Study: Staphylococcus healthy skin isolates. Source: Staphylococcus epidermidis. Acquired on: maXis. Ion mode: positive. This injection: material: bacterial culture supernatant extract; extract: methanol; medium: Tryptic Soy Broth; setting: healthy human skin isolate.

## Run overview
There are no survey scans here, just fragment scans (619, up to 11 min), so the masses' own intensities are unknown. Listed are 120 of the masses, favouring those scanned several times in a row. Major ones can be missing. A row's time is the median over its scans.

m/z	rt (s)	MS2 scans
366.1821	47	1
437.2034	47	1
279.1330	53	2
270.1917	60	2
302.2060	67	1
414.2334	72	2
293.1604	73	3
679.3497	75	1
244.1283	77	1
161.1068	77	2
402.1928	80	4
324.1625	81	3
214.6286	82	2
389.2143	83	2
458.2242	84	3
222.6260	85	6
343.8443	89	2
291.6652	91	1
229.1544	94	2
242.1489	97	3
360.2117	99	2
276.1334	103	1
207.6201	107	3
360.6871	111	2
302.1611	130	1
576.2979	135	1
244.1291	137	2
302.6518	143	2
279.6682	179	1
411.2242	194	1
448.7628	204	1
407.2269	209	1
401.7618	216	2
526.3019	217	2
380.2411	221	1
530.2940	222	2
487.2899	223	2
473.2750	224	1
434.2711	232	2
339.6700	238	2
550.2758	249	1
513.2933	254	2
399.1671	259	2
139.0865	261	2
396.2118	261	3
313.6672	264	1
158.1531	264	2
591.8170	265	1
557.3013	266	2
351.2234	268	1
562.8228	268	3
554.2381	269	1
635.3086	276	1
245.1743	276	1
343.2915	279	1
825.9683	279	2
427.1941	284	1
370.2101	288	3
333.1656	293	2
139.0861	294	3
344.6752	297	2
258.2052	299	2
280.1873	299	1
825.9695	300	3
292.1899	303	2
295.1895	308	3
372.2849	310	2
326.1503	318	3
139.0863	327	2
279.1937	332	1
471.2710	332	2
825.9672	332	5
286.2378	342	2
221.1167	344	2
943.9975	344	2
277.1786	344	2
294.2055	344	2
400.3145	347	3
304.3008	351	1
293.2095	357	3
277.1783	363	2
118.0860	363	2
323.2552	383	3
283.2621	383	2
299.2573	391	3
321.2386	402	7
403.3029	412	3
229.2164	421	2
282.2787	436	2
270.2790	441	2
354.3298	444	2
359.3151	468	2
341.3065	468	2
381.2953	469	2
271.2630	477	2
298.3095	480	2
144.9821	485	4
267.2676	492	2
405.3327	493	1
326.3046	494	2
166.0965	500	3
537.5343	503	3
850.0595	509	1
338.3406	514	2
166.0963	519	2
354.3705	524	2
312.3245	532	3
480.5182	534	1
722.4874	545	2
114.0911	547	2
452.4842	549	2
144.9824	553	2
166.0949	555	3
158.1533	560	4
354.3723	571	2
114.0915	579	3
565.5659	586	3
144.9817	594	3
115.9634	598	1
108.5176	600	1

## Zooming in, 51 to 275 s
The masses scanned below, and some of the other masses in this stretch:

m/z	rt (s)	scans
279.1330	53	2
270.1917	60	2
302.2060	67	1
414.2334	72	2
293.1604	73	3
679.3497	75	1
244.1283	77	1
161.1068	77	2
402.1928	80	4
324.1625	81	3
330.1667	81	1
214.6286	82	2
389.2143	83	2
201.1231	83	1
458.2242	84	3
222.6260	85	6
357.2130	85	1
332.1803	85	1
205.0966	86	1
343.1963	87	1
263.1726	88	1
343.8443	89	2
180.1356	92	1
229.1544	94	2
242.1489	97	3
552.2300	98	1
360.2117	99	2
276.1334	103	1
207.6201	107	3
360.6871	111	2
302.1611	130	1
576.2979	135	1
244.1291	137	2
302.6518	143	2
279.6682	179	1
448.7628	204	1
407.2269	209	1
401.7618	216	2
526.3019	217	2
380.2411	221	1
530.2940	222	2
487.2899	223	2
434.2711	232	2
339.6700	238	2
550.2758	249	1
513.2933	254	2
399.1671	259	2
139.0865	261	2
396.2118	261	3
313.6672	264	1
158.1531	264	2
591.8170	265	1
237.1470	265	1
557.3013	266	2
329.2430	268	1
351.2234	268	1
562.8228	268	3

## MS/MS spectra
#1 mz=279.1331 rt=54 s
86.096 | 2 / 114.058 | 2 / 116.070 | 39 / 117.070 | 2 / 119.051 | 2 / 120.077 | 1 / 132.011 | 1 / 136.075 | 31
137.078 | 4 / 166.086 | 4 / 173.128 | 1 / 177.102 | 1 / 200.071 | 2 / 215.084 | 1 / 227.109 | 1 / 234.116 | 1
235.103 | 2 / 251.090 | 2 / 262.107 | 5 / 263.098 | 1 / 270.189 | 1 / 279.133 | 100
Formula C14H18N2O4, ion [M+H]+. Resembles tyrosyl-proline (NC(Cc1ccc(O)cc1)C(=O)N1CCCC1C(=O)O) but not peak for peak; possibly an isomer. (Organic acids and derivatives > Carboxylic acids and derivatives).
Fragment ions: 86.096: C5H12N+ (C9H7NO4 lost) | 116.070: C5H10NO2+ (C9H9NO2 lost) | 119.051: C8H7O+ (C6H12N2O3 lost) | 136.075: C8H10NO+ (C6H9NO3 lost) | 262.107: C14H16NO4+ (NH3 lost) | 279.133: C14H19N2O4+ precursor

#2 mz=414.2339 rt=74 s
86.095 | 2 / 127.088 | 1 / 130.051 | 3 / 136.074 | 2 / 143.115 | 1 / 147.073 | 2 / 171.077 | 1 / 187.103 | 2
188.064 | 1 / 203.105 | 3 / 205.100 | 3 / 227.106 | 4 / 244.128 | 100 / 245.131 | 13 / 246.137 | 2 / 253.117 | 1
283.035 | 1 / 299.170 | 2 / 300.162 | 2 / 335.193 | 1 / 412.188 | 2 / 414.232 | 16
C18H32N5O6+; most likely C18H31N5O6 as [M+H]+. No structure assigned. Class: Polypeptides.
Fragment ions: 244.128: C10H18N3O4+ (C8H14N2O2 lost) | 414.232: C18H32N5O6+ precursor
Ranked candidates for C18H31N5O6 [M+H]+: 0.11 CCC(C)C(NC(=O)CN)C(=O)N1CCCC1C(=O)NC(CCC(N)=O)C(=O)O (in silico) | 0.05 CC(C)CC(NC(=O)CN)C(=O)N1CCCC1C(=O)NC(CCC(N)=O)C(=O)O (in silico) | 0.84 something else

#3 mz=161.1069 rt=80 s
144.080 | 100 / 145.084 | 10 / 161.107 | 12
C10H13N2+; most likely C10H12N2 as [M+H]+. No structure assigned. Class: Indoles and derivatives.
Fragment ions: 144.080: C10H10N+ (NH3 lost) | 161.107: C10H13N2+ precursor
Ranked candidates for C10H12N2 [M+H]+: 0.20 Tryptamine, NCCc1c[nH]c2ccccc12 | 0.80 something else

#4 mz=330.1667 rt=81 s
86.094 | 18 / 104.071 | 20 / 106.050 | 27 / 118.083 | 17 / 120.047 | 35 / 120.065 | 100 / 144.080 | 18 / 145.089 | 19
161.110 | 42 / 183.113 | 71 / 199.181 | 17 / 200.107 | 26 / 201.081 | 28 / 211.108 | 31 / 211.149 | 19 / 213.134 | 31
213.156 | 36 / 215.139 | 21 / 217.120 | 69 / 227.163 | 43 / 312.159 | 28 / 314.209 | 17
Ion formula probably C19H24NO4+. A better scan would help confirm this.

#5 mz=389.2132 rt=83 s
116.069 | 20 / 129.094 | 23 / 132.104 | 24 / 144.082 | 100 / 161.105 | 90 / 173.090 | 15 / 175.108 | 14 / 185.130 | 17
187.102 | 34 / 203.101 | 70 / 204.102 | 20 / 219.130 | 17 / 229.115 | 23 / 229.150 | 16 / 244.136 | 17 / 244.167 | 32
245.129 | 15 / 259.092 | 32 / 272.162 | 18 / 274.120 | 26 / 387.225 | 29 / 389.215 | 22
By mass alone: 116.069 C5H10NO2+.

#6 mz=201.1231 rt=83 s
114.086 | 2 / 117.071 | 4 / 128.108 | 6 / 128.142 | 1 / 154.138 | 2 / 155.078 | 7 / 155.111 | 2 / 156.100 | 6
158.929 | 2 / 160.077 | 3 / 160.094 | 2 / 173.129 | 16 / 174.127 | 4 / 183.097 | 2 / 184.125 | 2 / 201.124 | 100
Ion formula C9H17N2O3+; adduct and structure open. A better scan would help confirm this.

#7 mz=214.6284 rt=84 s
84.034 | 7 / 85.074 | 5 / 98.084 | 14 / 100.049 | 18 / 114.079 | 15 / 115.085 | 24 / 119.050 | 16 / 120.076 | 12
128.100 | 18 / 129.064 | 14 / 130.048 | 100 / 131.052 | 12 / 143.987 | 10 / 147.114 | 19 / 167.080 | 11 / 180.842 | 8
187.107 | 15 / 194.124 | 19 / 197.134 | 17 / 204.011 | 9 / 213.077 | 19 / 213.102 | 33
No annotation.

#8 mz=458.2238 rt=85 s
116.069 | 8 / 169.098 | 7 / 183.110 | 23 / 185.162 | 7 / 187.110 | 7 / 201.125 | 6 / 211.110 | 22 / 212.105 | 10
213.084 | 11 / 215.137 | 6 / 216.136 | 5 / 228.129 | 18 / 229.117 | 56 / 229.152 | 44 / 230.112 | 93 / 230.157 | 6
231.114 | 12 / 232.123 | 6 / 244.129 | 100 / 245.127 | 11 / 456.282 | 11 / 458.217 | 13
C19H32N5O8+; most likely C19H31N5O8 as [M+H]+. No structure assigned.
Fragment ions: 116.069: C5H10NO2+ | 169.098: C8H13N2O2+ | 183.110: C4H15N4O4+ | 201.125: C9H17N2O3+ | 211.110: C15H15O+ | 228.129: C5H18N5O5+ | 229.152: C11H21N2O3+ | 244.129: C10H18N3O4+ | 245.127: C14H17N2O2+
Ranked candidates for C19H31N5O8 [M+H]+: 0.16 CC(C)C(NC(=O)C(N)CCC(=O)O)C(=O)N1CCCC1C(=O)NC(CC(N)=O)C(=O)O (in silico) | 0.84 something else

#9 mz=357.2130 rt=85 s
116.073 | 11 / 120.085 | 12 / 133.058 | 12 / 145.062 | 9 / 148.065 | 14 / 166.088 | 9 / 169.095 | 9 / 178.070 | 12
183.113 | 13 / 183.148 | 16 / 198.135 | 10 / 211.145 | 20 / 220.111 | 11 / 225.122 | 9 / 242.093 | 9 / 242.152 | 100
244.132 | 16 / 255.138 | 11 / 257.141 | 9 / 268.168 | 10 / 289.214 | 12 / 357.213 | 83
Ion formula probably C16H29N4O5+. The call may need more than this one scan.
Fragment ions: 178.070: C6H12NO5+ (C10H17N3 lost) | 183.113: C9H15N2O2+ (C7H14N2O3 lost) | 183.148: C10H19N2O+ (C6H10N2O4 lost) | 211.145: C11H19N2O2+ (C5H10N2O3 lost) | 289.214: C14H29N2O4+ (C2N2O lost) | 357.213: C16H29N4O5+ precursor

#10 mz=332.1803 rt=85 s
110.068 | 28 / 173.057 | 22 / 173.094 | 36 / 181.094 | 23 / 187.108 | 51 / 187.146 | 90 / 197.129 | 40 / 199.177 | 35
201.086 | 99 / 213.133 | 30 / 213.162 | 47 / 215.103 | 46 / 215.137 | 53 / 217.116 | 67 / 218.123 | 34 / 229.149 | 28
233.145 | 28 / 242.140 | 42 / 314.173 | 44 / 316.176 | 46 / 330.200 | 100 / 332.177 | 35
Ion formula probably C14H26N3O6+. The call may need more than this one scan.
Fragment ions: 173.057: C6H9N2O4+ (C8H17NO2 lost) | 187.108: C8H15N2O3+ (C6H11NO3 lost) | 197.129: C10H17N2O2+ (C4H9NO4 lost) | 201.086: C8H13N2O4+ (C6H13NO2 lost) | 213.162: C11H21N2O2+ (C3H5NO4 lost) | 215.103: C9H15N2O4+ (C5H11NO2 lost) | 215.137: C10H19N2O3+ (C4H7NO3 lost) | 217.116: C9H17N2O4+ (C5H9NO2 lost) | 242.140: C12H20NO4+ (C2H6N2O2 lost) | 314.173: C14H24N3O5+ (H2O lost) | 332.177: C14H26N3O6+ precursor

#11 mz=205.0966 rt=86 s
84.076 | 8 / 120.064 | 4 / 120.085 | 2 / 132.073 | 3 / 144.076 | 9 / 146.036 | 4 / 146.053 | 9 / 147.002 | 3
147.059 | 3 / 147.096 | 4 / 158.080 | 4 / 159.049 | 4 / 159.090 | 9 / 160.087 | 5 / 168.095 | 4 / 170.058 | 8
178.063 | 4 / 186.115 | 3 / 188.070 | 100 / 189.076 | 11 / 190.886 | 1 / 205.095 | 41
C11H13N2O2+; most likely C11H12N2O2 as [M+H]+. No structure assigned.
Fragment ions: 159.090: C10H11N2+ (CH2O2 lost) | 188.070: C11H10NO2+ (NH3 lost) | 205.095: C11H13N2O2+ precursor

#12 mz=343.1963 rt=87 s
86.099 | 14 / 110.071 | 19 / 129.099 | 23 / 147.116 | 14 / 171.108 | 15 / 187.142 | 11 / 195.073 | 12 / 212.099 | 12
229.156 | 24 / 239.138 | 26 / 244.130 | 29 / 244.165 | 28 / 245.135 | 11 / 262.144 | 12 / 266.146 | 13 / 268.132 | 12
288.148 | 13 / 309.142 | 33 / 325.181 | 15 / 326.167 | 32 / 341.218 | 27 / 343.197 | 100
Ion formula probably C15H27N4O5+. A better scan would help confirm this.
Fragment ions: 110.071: C5H8N3+ | 147.116: C11H15+ (C4H12N4O5 lost) | 195.073: C4H11N4O5+ (C11H16 lost) | 239.138: C12H19N2O3+ (C3H8N2O2 lost) | 244.130: C10H18N3O4+ (C5H9NO lost) | 244.165: C11H22N3O3+ (C4H5NO2 lost) | 326.167: C15H24N3O5+ (NH3 lost) | 343.197: C15H27N4O5+ precursor

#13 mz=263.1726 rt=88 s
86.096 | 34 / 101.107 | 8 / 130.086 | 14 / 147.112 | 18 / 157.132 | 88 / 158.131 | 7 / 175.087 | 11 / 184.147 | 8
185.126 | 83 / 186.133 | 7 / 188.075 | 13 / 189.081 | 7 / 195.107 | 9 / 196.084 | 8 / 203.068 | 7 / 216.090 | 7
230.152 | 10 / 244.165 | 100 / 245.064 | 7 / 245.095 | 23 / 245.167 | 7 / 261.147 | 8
Neutral losses: C6H6 to 185.126. By mass alone: 101.107 C5H13N2+, 86.096 C5H12N+.

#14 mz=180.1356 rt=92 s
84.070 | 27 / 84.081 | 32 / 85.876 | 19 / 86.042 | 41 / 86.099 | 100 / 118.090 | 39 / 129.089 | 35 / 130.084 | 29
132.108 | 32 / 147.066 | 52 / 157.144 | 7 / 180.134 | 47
Ion formula probably C11H18NO+. A better scan would help confirm this. Much of the strong signal is not assigned to this ion.

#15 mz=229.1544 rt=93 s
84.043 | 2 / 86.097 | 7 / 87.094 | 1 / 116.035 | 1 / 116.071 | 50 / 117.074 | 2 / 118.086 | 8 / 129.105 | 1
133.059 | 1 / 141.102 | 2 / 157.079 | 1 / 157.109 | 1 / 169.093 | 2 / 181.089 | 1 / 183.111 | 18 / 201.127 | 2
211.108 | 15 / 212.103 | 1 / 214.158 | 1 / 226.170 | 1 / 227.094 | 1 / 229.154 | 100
C11H21N2O3+; most likely C11H20N2O3 as [M+H]+. No structure assigned. Class: Carboxylic acids and derivatives.
Fragment ions: 86.097: C5H12N+ (C6H9NO3 lost) | 116.071: C5H10NO2+ (C6H11NO lost) | 118.086: C5H12NO2+ (C6H9NO lost) | 183.111: C9H15N2O2+ (C2H6O lost) | 229.154: C11H21N2O3+ precursor

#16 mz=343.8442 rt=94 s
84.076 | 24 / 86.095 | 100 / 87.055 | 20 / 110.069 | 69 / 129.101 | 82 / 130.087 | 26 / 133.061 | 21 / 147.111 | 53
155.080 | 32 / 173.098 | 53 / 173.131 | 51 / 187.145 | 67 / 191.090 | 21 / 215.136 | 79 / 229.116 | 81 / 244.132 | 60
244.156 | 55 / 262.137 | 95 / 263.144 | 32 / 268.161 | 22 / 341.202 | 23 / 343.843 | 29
By mass alone: 87.055 C3H7N2O+, 86.095 C5H12N+.

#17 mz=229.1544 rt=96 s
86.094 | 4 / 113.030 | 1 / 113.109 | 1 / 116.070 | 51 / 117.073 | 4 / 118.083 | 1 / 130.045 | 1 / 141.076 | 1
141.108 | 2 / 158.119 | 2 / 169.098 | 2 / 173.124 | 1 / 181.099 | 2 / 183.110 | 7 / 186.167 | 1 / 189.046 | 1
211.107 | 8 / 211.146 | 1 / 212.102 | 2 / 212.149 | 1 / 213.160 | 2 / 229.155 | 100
Ion formula C11H21N2O3+; adduct and structure open. Class: Carboxylic acids and derivatives. May be an in-source fragment.
Fragment ions: 116.070: C5H10NO2+ (C6H11NO lost) | 169.098: C8H13N2O2+ (C3H8O lost) | 229.155: C11H21N2O3+ precursor

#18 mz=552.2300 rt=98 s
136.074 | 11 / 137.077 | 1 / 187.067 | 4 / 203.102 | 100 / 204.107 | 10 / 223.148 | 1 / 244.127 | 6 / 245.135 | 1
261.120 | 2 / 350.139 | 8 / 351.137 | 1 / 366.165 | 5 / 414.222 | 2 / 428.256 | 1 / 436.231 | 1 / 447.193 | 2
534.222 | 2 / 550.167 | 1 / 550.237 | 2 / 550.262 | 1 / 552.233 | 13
[M+H]+ of C24H33N5O10; a weak lead is CC(NC(=O)C(N)CC(=O)O)C(=O)NC(Cc1ccc(O)cc1)C(=O)N1CCCC1C(=O)NC(CO)C(=O)O or something close to it. Class: Polypeptides.
Fragment ions: 203.102: C8H15N2O4+ | 350.139: C21H20NO4+ | 552.233: C24H34N5O10+ precursor

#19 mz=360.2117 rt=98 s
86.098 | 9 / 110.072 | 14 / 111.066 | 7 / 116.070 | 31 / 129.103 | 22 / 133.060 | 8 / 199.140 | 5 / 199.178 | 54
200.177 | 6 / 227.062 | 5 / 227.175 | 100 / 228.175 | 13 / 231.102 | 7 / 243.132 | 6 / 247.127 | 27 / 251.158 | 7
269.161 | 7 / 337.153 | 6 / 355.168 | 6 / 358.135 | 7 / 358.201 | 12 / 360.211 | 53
C16H30N3O6+; most likely C16H29N3O6 as [M+H]+. No structure assigned.
Fragment ions: 86.098: C5H12N+ | 110.072: C5H8N3+ | 116.070: C5H10NO2+ | 129.103: C6H13N2O+ | 133.060: C4H9N2O3+ | 199.178: C11H23N2O+ (C5H7NO5 lost) | 227.175: C12H23N2O2+ (C4H7NO4 lost) | 231.102: C14H15O3+ | 243.132: C11H19N2O4+ (C5H11NO2 lost) | 247.127: C10H19N2O5+ (C6H11NO lost) | 251.158: C10H23N2O5+ (C6H7NO lost) | 360.211: C16H30N3O6+ precursor
Ranked candidates for C16H29N3O6 [M+H]+: 0.11 Leu-Leu-Asp, CC(C)CC(N)C(=O)NC(CC(C)C)C(=O)NC(CC(=O)O)C(=O)O | 0.10 Ile-Ile-Asp, CCC(C)C(N)C(=O)NC(C(=O)NC(CC(=O)O)C(=O)O)C(C)CC | 0.10 Leu-Ile-Asp, CCC(C)C(NC(=O)C(N)CC(C)C)C(=O)NC(CC(=O)O)C(=O)O | 0.10 Ile-Leu-Asp, CCC(C)C(N)C(=O)NC(CC(C)C)C(=O)NC(CC(=O)O)C(=O)O | 0.59 something else

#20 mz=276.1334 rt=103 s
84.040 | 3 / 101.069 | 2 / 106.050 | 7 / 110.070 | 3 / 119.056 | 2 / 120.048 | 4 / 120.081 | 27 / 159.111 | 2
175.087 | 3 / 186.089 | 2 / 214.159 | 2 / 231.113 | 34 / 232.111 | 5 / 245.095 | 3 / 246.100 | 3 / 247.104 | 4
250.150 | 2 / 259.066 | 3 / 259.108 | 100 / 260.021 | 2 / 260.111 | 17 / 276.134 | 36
[M+H]+ of C14H17N3O3; a weak lead is Cyclo(S-Phe-S-Gln), NC(=O)CCC1NC(=O)C(Cc2ccccc2)NC1=O or something close to it. Class: Carboxylic acids and derivatives.
Fragment ions: 106.050: C3H8NO3+ (C11H10N2 lost) | 120.081: C8H10N+ (C6H8N2O3 lost) | 231.113: C13H15N2O2+ (CH3NO lost) | 259.108: C14H15N2O3+ (NH3 lost) | 276.134: C14H18N3O3+ precursor

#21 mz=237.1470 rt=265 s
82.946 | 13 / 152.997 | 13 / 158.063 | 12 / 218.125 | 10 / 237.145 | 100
Ion formula probably C12H22NaO3+. This ion alone may not settle the call.

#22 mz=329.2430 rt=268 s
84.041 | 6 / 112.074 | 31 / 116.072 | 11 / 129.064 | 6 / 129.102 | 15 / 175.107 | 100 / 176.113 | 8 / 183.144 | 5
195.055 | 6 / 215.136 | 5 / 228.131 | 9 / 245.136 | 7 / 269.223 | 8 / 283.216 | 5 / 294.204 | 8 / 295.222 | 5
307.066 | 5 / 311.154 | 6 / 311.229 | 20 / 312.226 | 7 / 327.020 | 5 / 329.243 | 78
Ion formula probably C17H33N2O4+. A better scan would help confirm this.
Fragment ions: 112.074: C6H10NO+ | 116.072: C5H10NO2+ | 129.064: C5H9N2O2+ | 129.102: C6H13N2O+ | 175.107: C7H15N2O3+ (C10H18O lost) | 269.223: C15H29N2O2+ (C2H4O2 lost) | 294.204: C17H28NO3+ (H2O + NH3 lost) | 311.229: C17H31N2O3+ (H2O lost) | 329.243: C17H33N2O4+ precursor
Ranked candidates for C17H32N2O4 [M+H]+: 0.06 tert-butyl 2-formamido-6-(hexanoylamino)hexanoate, CCCCCC(=O)NCCCCC(NC=O)C(=O)OC(C)(C)C | 0.03 CCCCCCCCCC(=O)NC(CCCCNC=O)C(=O)O (in silico) | 0.91 something else

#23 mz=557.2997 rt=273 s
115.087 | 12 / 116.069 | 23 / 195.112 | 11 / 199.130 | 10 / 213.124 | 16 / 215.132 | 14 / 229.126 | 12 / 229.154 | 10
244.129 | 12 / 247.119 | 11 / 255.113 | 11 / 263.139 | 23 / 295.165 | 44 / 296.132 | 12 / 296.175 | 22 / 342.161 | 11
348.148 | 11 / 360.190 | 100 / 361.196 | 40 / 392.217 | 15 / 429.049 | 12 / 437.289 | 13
Ion formula probably C29H41N4O7+. A better scan would help confirm this.
Fragment ions: 115.087: C5H11N2O+ | 116.069: C5H10NO2+ | 195.112: C10H15N2O2+ | 213.124: C10H17N2O3+ | 229.154: C11H21N2O3+ | 244.129: C10H18N3O4+ | 263.139: C14H19N2O3+ | 295.165: C15H23N2O4+ | 296.175: C18H22N3O+ | 360.190: C19H26N3O4+ (C10H15NO3 lost)

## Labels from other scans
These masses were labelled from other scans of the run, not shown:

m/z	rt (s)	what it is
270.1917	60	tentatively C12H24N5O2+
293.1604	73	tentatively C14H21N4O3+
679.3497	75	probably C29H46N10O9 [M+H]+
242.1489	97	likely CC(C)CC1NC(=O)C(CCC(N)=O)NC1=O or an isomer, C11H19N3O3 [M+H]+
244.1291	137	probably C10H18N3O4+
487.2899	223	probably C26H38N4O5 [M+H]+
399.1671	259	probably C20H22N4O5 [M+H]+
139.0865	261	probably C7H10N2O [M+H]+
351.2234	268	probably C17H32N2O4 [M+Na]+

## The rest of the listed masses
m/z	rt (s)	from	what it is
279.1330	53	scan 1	tentatively tyrosyl-proline or an isomer, C14H18N2O4 [M+H]+
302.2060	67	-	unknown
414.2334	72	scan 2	probably C18H31N5O6 [M+H]+
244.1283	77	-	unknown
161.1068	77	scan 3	probably C10H12N2 [M+H]+
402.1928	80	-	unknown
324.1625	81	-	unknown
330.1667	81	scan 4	tentatively C19H24NO4+
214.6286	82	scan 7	unknown
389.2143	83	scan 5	unknown
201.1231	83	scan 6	probably C9H17N2O3+
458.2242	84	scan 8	probably C19H31N5O8 [M+H]+
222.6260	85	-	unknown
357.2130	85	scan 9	tentatively C16H29N4O5+
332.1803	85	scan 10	tentatively C14H26N3O6+
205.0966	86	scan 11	probably C11H12N2O2 [M+H]+
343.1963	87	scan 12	tentatively C15H27N4O5+
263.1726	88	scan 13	unknown
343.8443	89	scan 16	unknown
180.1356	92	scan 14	tentatively C11H18NO+ (the spectrum may be mixed)
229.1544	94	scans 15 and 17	probably C11H20N2O3 [M+H]+
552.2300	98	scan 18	tentatively CC(NC(=O)C(N)CC(=O)O)C(=O)NC(Cc1ccc(O)cc1)C(=O)N1CCCC1C(=O)NC(CO)C(=O)O or an isomer, C24H33N5O10 [M+H]+
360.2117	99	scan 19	probably C16H29N3O6 [M+H]+
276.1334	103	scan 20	tentatively Cyclo(S-Phe-S-Gln) or an isomer, C14H17N3O3 [M+H]+
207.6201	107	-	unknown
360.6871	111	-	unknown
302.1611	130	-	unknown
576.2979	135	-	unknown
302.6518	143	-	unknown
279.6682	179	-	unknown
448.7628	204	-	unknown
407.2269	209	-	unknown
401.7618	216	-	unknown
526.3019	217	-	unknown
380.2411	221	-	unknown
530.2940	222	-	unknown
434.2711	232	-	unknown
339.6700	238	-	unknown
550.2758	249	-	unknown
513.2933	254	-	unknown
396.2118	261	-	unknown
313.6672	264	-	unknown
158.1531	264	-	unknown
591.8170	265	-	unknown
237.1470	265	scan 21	tentatively C12H22NaO3+
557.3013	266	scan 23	tentatively C29H41N4O7+
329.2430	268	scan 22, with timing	probably [M+H]+ of the molecule that gives 351.2234 (C17H32N2O4)
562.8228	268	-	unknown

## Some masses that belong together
- At 268 s, 2 masses probably come from one molecule, C17H32N2O4: 351.2234 [M+Na]+ and 329.2430 [M+H]+.